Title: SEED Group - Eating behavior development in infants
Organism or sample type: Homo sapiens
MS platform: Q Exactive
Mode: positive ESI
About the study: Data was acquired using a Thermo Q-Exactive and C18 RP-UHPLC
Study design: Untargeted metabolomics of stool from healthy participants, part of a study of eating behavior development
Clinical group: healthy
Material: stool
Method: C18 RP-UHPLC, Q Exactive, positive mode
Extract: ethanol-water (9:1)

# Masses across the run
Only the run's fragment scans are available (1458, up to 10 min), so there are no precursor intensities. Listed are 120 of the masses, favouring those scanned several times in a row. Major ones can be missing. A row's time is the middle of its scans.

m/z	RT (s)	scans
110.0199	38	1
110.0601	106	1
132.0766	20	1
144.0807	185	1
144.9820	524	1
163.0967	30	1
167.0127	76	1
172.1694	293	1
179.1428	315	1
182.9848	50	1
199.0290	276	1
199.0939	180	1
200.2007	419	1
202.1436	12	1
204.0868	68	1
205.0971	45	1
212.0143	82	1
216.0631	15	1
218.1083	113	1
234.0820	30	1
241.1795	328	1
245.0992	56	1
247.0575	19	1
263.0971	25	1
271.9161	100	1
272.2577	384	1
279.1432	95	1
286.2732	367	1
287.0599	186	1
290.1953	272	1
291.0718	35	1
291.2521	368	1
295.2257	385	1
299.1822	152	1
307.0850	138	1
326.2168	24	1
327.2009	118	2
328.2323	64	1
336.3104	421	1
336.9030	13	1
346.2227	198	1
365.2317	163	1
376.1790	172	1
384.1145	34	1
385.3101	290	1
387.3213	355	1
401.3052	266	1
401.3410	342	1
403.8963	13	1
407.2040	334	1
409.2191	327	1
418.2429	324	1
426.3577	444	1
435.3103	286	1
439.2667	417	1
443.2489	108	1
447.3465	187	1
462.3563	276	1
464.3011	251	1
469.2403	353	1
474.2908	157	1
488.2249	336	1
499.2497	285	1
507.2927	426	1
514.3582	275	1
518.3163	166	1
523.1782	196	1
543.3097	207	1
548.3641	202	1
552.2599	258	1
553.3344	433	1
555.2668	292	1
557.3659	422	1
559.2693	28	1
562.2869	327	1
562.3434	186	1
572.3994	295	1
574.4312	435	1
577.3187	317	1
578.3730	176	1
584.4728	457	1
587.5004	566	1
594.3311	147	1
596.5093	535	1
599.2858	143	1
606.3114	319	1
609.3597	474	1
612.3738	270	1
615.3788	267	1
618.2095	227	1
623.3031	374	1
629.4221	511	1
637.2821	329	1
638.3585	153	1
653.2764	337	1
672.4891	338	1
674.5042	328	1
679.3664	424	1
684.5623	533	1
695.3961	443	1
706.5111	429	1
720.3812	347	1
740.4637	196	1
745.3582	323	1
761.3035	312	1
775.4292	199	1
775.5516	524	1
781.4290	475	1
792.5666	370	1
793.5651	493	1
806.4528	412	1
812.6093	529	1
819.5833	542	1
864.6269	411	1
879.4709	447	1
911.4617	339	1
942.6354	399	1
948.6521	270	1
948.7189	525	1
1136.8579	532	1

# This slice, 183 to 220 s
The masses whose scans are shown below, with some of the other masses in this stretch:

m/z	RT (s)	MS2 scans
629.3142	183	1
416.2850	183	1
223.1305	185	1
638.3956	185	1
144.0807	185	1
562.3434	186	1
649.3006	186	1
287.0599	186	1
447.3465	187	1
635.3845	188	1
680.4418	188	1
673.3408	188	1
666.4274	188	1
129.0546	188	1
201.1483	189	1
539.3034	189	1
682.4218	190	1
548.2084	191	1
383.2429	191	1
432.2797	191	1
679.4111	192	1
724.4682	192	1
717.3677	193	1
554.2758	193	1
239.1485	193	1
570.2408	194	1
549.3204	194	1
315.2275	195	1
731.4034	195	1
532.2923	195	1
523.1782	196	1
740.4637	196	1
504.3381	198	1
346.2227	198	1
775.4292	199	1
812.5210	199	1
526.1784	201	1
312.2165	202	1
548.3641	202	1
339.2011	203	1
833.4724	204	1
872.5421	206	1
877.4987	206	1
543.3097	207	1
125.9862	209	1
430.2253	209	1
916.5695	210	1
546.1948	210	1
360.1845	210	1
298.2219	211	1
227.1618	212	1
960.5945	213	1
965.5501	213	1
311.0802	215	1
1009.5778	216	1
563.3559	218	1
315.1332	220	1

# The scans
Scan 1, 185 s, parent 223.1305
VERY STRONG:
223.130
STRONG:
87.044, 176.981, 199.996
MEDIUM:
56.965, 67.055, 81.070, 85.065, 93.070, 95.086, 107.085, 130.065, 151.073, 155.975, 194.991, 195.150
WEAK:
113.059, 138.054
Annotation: Tentative composition C11H20NaO3+. A better scan would help confirm this.

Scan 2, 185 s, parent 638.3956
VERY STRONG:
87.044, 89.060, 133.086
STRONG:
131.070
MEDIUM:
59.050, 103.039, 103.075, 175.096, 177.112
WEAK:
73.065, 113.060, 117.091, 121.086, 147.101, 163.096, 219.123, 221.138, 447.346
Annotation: C27H60NO15+; most likely C27H56O15 as [M+NH4]+. No structure assigned.
Peaks:
- 177.112: C8H17O4+
- 175.096: C8H15O4+
- 131.070: C6H11O3+
- 113.060: C6H9O2+
- 103.075: C5H11O2+
- 103.039: C4H7O3+
- 89.060: C4H9O2+
- 87.044: C4H7O2+
- 59.050: C3H7O+

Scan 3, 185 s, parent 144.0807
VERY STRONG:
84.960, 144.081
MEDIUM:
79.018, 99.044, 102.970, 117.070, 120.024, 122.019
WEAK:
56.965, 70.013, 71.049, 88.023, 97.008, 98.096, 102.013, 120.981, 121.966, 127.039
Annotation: The ion is C10H10N+. Another ion of the same compound would help confirm this.

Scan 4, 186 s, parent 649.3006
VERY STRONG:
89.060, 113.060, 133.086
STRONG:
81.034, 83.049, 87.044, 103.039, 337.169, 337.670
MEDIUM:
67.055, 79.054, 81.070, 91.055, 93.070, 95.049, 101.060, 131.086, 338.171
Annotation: By mass alone: 131.086 C10H11+, 113.060 C6H9O2+, 103.039 C4H7O3+, 101.060 C5H9O2+, 95.049 C6H7O+, 93.070 C7H9+, 91.055 C7H7+, 89.060 C4H9O2+, 87.044 C4H7O2+, 83.049 C5H7O+, 81.070 C6H9+, 81.034 C5H5O+, 79.054 C6H7+, 67.055 C5H7+. Often a marker: 89.060 (polyethylene glycol unit); isomers are possible.

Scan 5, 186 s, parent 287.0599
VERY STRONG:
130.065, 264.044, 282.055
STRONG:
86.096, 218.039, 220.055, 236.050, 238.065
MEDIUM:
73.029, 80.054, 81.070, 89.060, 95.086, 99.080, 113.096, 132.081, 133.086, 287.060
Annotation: By mass alone: 132.081 C9H10N+, 130.065 C9H8N+, 113.096 C7H13O+, 99.080 C6H11O+, 95.086 C7H11+, 89.060 C4H9O2+, 86.096 C5H12N+, 81.070 C6H9+, 73.029 C3H5O2+. Often a marker: 130.065 (indole methylene), 86.096 (leucine or isoleucine immonium); isomers are possible.

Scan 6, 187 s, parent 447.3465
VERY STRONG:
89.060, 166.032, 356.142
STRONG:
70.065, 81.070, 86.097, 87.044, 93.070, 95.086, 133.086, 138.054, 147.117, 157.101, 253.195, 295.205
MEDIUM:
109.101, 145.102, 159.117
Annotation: By mass alone: 159.117 C12H15+, 157.101 C12H13+, 147.117 C11H15+, 145.102 C11H13+, 109.101 C8H13+, 95.086 C7H11+, 93.070 C7H9+, 89.060 C4H9O2+, 87.044 C4H7O2+, 86.097 C5H12N+, 81.070 C6H9+, 70.065 C4H8N+. Often a marker: 89.060 (polyethylene glycol unit), 86.097 (leucine or isoleucine immonium), 70.065 (proline immonium); isomers are possible.

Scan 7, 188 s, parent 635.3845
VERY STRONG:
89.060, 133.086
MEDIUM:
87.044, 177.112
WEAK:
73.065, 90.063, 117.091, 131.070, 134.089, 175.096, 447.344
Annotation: [M+H]+ of C28H58O15, probably HO-PEG14-OH, OCCOCCOCCOCCOCCOCCOCCOCCOCCOCCOCCOCCOCCOCCO. Class: Organooxygen compounds.
Chance of each structure for C28H58O15 [M+H]+:
- HO-PEG14-OH, OCCOCCOCCOCCOCCOCCOCCOCCOCCOCCOCCOCCOCCOCCO, p=0.83
- not listed, p=0.17
Peaks:
- 177.112: C8H17O4+ (piece *CCOCCOCCOCCO)
- 89.060: C4H9O2+ (piece *CCOCCO)
- 87.044: C4H7O2+

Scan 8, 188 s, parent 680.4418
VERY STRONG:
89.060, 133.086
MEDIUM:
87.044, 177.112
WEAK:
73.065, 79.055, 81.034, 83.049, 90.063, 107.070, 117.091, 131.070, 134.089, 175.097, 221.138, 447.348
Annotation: C30H66NO15+; most likely C30H62O15 as [M+NH4]+. No structure assigned. Class: Organooxygen compounds.
Chance of each structure for C30H62O15 [M+NH4]+:
- CCOCCOCCOCCOCCOCCOCCOCCOCCOCCOCCOCCOCCOCCOCCO, p=0.43
- OCCOCCOCCOCCOCCOCCOCCCCOCCOCCOCCOCCOCCOCCOCCO, p=0.17
- not listed, p=0.40
Peaks:
- 177.112: C8H17O4+
- 131.070: C6H11O3+
- 89.060: C4H9O2+
- 87.044: C4H7O2+

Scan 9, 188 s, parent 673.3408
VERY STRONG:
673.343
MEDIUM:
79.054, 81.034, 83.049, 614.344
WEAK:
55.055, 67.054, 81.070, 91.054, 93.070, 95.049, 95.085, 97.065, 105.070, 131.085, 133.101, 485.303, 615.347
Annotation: Elutes with scan 7, and together they fit one molecule, C28H58O15, as [M+H]+ there and [M+K]+ here. That would make the ion C28H58KO15+.
Peaks:
- 673.343: precursor
- 131.085: C10H11+
- 105.070: C8H9+
- 97.065: C6H9O+
- 95.085: C7H11+
- 95.049: C6H7O+
- 93.070: C7H9+
- 91.054: C7H7+
- 83.049: C5H7O+
- 81.070: C6H9+
- 81.034: C5H5O+
- 79.054: C6H7+
- 67.054: C5H7+
- 55.055: C4H7+

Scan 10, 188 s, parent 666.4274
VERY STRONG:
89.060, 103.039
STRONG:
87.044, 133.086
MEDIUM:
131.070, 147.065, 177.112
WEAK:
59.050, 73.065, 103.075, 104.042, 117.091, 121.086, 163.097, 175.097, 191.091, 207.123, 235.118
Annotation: C29H64NO15+; most likely C29H60O15 as [M+NH4]+. No structure assigned. Class: Organooxygen compounds.
Chance of each structure for C29H60O15 [M+NH4]+:
- COCCOCCOCCOCCOCCOCCOCCOCCOCCOCCOCCOCCOCCOCCO, p=0.16
- OCCOCCOCCOCCOCCOCCOCCCOCCOCCOCCOCCOCCOCCOCCO (in silico), p=0.06
- not listed, p=0.78
Peaks:
- 177.112: C8H17O4+
- 147.065: C6H11O4+
- 131.070: C6H11O3+
- 103.039: C4H7O3+
- 89.060: C4H9O2+
- 87.044: C4H7O2+
- 59.050: C3H7O+

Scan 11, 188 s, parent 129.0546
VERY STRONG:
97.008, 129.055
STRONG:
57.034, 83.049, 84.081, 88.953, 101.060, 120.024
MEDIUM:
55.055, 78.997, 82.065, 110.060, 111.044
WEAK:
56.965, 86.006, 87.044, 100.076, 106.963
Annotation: Precursor loses H2O to 111.044, CO to 101.060, CH2O2 to 83.049, C2H2O3 to 55.055. By mass alone: 111.044 C6H7O2+, 101.060 C5H9O2+, 83.049 C5H7O+, 57.034 C3H5O+, 55.055 C4H7+.

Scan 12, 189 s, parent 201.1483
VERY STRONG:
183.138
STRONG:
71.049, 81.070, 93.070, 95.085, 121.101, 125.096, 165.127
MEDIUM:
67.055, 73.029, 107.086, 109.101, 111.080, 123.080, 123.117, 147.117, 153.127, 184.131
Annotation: C11H21O3+; most likely C11H20O3 as [M+H]+. No structure assigned.
Peaks:
- 183.138: C11H19O2+ (loss of H2O)
- 165.127: C11H17O+ (loss of 2 H2O)
- 153.127: C10H17O+ (loss of CH4O2)
- 147.117: C11H15+ (loss of 3 H2O)
- 125.096: C8H13O+ (loss of C3H8O2)
- 123.117: C9H15+ (loss of C2H6O3)
- 123.080: C8H11O+
- 111.080: C7H11O+ (loss of C4H10O2)
- 109.101: C8H13+ (loss of C3H8O3)
- 107.086: C8H11+
- 95.085: C7H11+
- 93.070: C7H9+
- 81.070: C6H9+
- 73.029: C3H5O2+
- 71.049: C4H7O+
- 67.055: C5H7+

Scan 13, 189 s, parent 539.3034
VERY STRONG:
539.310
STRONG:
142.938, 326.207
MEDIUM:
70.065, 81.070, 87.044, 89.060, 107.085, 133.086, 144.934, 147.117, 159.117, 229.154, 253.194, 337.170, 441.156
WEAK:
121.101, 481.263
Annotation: By mass alone: 159.117 C12H15+, 147.117 C11H15+, 107.085 C8H11+, 89.060 C4H9O2+, 87.044 C4H7O2+, 81.070 C6H9+, 70.065 C4H8N+. Often a marker: 89.060 (polyethylene glycol unit), 70.065 (proline immonium); isomers are possible.

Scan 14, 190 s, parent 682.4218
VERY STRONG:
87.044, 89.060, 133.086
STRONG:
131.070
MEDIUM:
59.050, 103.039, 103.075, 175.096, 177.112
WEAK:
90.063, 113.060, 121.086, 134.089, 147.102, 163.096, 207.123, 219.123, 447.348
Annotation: C29H64NO16+; most likely C29H60O16 as [M+NH4]+. No structure assigned.
Peaks:
- 219.123: C10H19O5+
- 177.112: C8H17O4+
- 175.096: C8H15O4+
- 131.070: C6H11O3+
- 103.075: C5H11O2+
- 103.039: C4H7O3+
- 89.060: C4H9O2+
- 87.044: C4H7O2+
- 59.050: C3H7O+

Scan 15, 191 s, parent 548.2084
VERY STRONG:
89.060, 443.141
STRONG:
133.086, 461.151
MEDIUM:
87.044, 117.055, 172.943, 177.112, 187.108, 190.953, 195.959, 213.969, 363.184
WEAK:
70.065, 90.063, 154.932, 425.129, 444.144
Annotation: By mass alone: 117.055 C5H9O3+, 89.060 C4H9O2+, 87.044 C4H7O2+. Often a marker: 89.060 (polyethylene glycol unit); isomers are possible.

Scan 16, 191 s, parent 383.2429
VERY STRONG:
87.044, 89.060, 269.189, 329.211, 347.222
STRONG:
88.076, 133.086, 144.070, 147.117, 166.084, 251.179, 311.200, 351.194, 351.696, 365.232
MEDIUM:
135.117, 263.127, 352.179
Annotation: C21H35O6+; most likely C21H34O6 as [M+H]+. No structure assigned.
Peaks:
- 365.232: C21H33O5+ (loss of H2O)
- 347.222: C21H31O4+ (loss of 2 H2O)
- 329.211: C21H29O3+ (loss of 3 H2O)
- 311.200: C21H27O2+
- 269.189: C19H25O+
- 251.179: C19H23+
- 147.117: C11H15+
- 135.117: C10H15+
- 87.044: C4H7O2+

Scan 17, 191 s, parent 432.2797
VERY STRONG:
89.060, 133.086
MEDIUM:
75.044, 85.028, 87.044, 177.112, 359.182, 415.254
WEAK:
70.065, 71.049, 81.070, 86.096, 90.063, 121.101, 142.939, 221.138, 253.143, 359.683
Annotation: [M+NH4]+ of C18H38O10, probably Nonaethylene glycol, OCCOCCOCCOCCOCCOCCOCCOCCOCCO. Class: Organooxygen compounds.
Chance of each structure for C18H38O10 [M+NH4]+:
- Nonaethylene glycol, OCCOCCOCCOCCOCCOCCOCCOCCOCCO, p=0.84
- not listed, p=0.16
Peaks:
- 415.254: C18H39O10+ (loss of NH3)
- 177.112: C8H17O4+ (piece *CCOCCOCCOCCO)
- 89.060: C4H9O2+ (piece *CCOCCO)
- 87.044: C4H7O2+
- 85.028: C4H5O2+
- 75.044: C3H7O2+

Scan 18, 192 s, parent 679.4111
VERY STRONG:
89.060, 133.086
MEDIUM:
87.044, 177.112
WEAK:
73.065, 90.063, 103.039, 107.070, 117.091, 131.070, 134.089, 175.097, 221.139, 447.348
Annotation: [M+H]+ of C30H62O16, probably HO-PEG15-OH, OCCOCCOCCOCCOCCOCCOCCOCCOCCOCCOCCOCCOCCOCCOCCO. Class: Organooxygen compounds.
Chance of each structure for C30H62O16 [M+H]+:
- HO-PEG15-OH, OCCOCCOCCOCCOCCOCCOCCOCCOCCOCCOCCOCCOCCOCCOCCO, p=0.86
- not listed, p=0.14
Peaks:
- 177.112: C8H17O4+ (piece *CCOCCOCCOCCO)
- 131.070: C6H11O3+
- 89.060: C4H9O2+ (piece *CCOCCO)
- 87.044: C4H7O2+

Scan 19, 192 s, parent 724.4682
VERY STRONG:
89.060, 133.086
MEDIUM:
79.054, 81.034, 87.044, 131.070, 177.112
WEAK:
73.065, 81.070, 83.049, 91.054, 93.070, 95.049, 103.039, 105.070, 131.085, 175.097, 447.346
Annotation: Tentative composition C32H70NO16+.
Chance of each structure for C32H66O16 [M+NH4]+:
- OCCOCCOCCOCCOCCOCCOCCOCCCCOCCOCCOCCOCCOCCOCCOCCO (in silico), p=0.11
- CCOCCOCCOCCOCCOCCOCCOCCOCCOCCOCCOCCOCCOCCOCCOCCO, p=0.04
- not listed, p=0.85
Peaks:
- 177.112: C8H17O4+
- 131.070: C6H11O3+
- 89.060: C4H9O2+
- 87.044: C4H7O2+
- 83.049: C5H7O+
- 81.034: C5H5O+
- 79.054: C6H7+

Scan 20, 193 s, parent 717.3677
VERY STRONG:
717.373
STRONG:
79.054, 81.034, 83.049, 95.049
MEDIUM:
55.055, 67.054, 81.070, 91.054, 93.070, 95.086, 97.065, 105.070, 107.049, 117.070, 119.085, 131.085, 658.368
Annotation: Appears at about the same time as scan 18, and together they fit one molecule, C30H62O16, as [M+H]+ there and [M+K]+ here. Without that clue: Ranked ion formulas (unconfirmed): C35H57O15+, score 0.78. The first would be C35H56O15 as [M+H]+. Under C35H57O15+: fragment formulas: 131.085 C10H11+, 119.085 C9H11+, 117.070 C9H9+, 107.049 C7H7O+, 105.070 C8H9+, 97.065 C6H9O+, 95.086 C7H11+, 95.049 C6H7O+, 93.070 C7H9+, 91.054 C7H7+, 83.049 C5H7O+, 81.070 C6H9+, 81.034 C5H5O+, 79.054 C6H7+, 67.054 C5H7+, 55.055 C4H7+.

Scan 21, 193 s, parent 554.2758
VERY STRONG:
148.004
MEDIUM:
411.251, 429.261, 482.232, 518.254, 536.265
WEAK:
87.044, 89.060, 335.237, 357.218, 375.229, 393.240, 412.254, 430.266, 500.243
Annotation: C26H45NNaO8S+; most likely C26H45NO8S as [M+Na]+. No structure assigned. Class: Steroids and steroid derivatives.
Chance of each structure for C26H45NO8S [M+Na]+:
- CC(CCC(=O)NCCS(=O)(=O)O)C1CCC2C3C(O)C(O)C4CC(O)CCC4(C)C3CC(O)C12C (in silico), p=0.08
- CC(CCC(=O)NCCS(=O)(=O)O)C1CCC2C3C(O)CC4C(O)C(O)CCC4(C)C3CC(O)C12C, p=0.04
- not listed, p=0.88
Peaks:
- 536.265: C26H43NNaO7S+ (loss of H2O)
- 429.261: C24H38NaO5+

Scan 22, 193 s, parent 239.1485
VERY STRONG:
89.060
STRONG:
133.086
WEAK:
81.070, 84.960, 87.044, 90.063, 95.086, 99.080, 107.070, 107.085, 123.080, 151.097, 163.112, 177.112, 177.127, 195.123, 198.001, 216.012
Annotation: [M+H]+ of C10H22O6, probably pentaethylene glycol, OCCOCCOCCOCCOCCO. Class: Organooxygen compounds.
Chance of each structure for C10H22O6 [M+H]+:
- pentaethylene glycol, OCCOCCOCCOCCOCCO, p=0.85
- not listed, p=0.15
Peaks:
- 89.060: C4H9O2+ (piece *CCOCCO)

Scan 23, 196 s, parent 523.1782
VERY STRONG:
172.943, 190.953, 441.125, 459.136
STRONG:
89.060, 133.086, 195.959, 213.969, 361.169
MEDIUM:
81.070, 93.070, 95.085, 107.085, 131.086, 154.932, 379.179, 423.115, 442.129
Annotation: By mass alone: 131.086 C10H11+, 107.085 C8H11+, 95.085 C7H11+, 93.070 C7H9+, 89.060 C4H9O2+, 81.070 C6H9+. Often a marker: 89.060 (polyethylene glycol unit); isomers are possible.

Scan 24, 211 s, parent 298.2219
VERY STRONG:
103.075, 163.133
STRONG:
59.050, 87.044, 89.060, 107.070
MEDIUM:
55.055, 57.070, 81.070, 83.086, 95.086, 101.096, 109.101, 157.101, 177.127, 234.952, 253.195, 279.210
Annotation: By mass alone: 163.133 C8H19O3+, 109.101 C8H13+, 107.070 C4H11O3+, 101.096 C6H13O+, 95.086 C7H11+, 89.060 C4H9O2+, 87.044 C4H7O2+, 83.086 C6H11+, 81.070 C6H9+, 59.050 C3H7O+, 57.070 C4H9+, 55.055 C4H7+. Often a marker: 89.060 (polyethylene glycol unit); isomers are possible.

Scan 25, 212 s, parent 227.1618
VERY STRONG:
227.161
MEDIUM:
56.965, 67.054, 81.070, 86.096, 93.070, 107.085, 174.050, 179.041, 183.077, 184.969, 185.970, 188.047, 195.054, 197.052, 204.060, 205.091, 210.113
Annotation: No annotation.

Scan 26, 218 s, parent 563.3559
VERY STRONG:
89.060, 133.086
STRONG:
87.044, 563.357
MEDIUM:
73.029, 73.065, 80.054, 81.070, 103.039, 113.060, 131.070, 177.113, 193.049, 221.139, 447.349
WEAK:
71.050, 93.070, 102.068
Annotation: Ranked ion formulas (unconfirmed): C32H51O8+, score 0.31. By mass alone: 131.070 C6H11O3+, 113.060 C6H9O2+, 103.039 C4H7O3+, 89.060 C4H9O2+, 87.044 C4H7O2+, 81.070 C6H9+, 73.065 C4H9O+, 73.029 C3H5O2+. Often a marker: 89.060 (polyethylene glycol unit); isomers are possible.

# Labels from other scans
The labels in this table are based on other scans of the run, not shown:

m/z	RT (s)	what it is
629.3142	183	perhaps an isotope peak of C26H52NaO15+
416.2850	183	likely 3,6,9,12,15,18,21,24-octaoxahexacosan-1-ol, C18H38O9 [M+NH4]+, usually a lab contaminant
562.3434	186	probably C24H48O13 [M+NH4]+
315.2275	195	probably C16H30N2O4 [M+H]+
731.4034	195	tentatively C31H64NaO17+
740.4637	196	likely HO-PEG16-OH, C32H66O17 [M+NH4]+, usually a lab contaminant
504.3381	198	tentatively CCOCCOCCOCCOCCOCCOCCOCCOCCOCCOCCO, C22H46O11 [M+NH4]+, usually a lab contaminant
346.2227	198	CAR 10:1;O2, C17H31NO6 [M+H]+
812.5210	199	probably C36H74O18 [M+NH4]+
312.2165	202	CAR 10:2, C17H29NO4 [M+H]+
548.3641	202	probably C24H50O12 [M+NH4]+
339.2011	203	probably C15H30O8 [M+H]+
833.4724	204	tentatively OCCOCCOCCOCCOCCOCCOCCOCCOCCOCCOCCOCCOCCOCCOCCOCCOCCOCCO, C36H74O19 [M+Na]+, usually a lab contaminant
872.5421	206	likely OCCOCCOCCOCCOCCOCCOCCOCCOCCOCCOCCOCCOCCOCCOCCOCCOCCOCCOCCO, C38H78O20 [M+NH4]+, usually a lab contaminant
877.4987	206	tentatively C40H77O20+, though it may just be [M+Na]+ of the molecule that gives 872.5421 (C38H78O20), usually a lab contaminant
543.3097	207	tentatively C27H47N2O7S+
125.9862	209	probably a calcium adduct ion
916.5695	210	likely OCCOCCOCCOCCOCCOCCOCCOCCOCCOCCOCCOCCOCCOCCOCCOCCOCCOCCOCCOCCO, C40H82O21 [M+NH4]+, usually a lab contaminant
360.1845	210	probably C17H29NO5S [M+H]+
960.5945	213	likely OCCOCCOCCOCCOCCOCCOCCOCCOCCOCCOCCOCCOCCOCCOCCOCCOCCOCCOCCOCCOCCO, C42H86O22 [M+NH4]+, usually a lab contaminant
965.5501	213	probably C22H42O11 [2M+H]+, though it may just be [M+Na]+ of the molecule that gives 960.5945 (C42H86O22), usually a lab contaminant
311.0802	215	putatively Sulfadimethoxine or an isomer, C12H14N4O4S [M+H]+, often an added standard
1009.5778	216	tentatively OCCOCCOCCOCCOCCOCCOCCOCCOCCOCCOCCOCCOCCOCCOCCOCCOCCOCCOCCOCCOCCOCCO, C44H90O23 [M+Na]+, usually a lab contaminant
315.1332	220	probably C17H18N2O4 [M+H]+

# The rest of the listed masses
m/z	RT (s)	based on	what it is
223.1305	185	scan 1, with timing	probably [M+Na]+ of the molecule that gives 201.1483 (C11H20O3)
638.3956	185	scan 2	probably C27H56O15 [M+NH4]+, in a PEG-type series, so probably a contaminant
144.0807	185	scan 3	probably C10H10N+
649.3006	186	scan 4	unknown
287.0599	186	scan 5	unknown
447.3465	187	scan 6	unknown
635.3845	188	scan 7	likely HO-PEG14-OH, C28H58O15 [M+H]+, usually a lab contaminant
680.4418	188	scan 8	probably C30H62O15 [M+NH4]+, in a PEG-type series, so probably a contaminant
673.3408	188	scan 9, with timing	probably [M+K]+ of the molecule that gives 635.3845 (likely HO-PEG14-OH), usually a lab contaminant
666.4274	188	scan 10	probably C29H60O15 [M+NH4]+
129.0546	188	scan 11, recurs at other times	unknown (perhaps background, or a peak's tail)
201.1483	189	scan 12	probably C11H20O3 [M+H]+
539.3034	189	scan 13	unknown
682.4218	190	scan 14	probably C29H60O16 [M+NH4]+, in a PEG-type series, so probably a contaminant
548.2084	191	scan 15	unknown
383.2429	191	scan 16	probably C21H34O6 [M+H]+
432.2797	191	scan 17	likely Nonaethylene glycol, C18H38O10 [M+NH4]+, usually a lab contaminant
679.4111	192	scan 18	likely HO-PEG15-OH, C30H62O16 [M+H]+, usually a lab contaminant
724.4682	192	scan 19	tentatively C32H70NO16+, in a PEG-type series, so probably a contaminant
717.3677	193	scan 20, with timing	probably [M+K]+ of the molecule that gives 679.4111 (likely HO-PEG15-OH), usually a lab contaminant
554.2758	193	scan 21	probably C26H45NO8S [M+Na]+
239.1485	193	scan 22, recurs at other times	likely pentaethylene glycol, C10H22O6 [M+H]+, usually a lab contaminant (perhaps background, or a peak's tail)
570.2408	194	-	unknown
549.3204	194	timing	probably [M+NH4]+ of the molecule that gives 554.2758 (C26H45NO8S)
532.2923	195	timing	probably [M+H]+ of the molecule that gives 554.2758 (C26H45NO8S)
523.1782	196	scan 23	unknown
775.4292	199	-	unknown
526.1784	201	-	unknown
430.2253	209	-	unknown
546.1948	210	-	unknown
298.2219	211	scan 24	unknown
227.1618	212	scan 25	unknown
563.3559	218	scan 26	unknown

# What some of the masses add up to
- At 188 s, 2 masses probably come from one molecule, likely HO-PEG14-OH (C28H58O15), usually a lab contaminant: 635.3845 [M+H]+ and 673.3408 [M+K]+.
- At 189 s, 2 masses probably come from one molecule, C11H20O3: 201.1483 [M+H]+ and 223.1305 [M+Na]+.
- At 192 s, 2 masses probably come from one molecule, likely HO-PEG15-OH (C30H62O16), usually a lab contaminant: 679.4111 [M+H]+ and 717.3677 [M+K]+.
- At 193 s, 3 masses probably come from one molecule, C26H45NO8S: 554.2758 [M+Na]+, 532.2923 [M+H]+ and 549.3204 [M+NH4]+.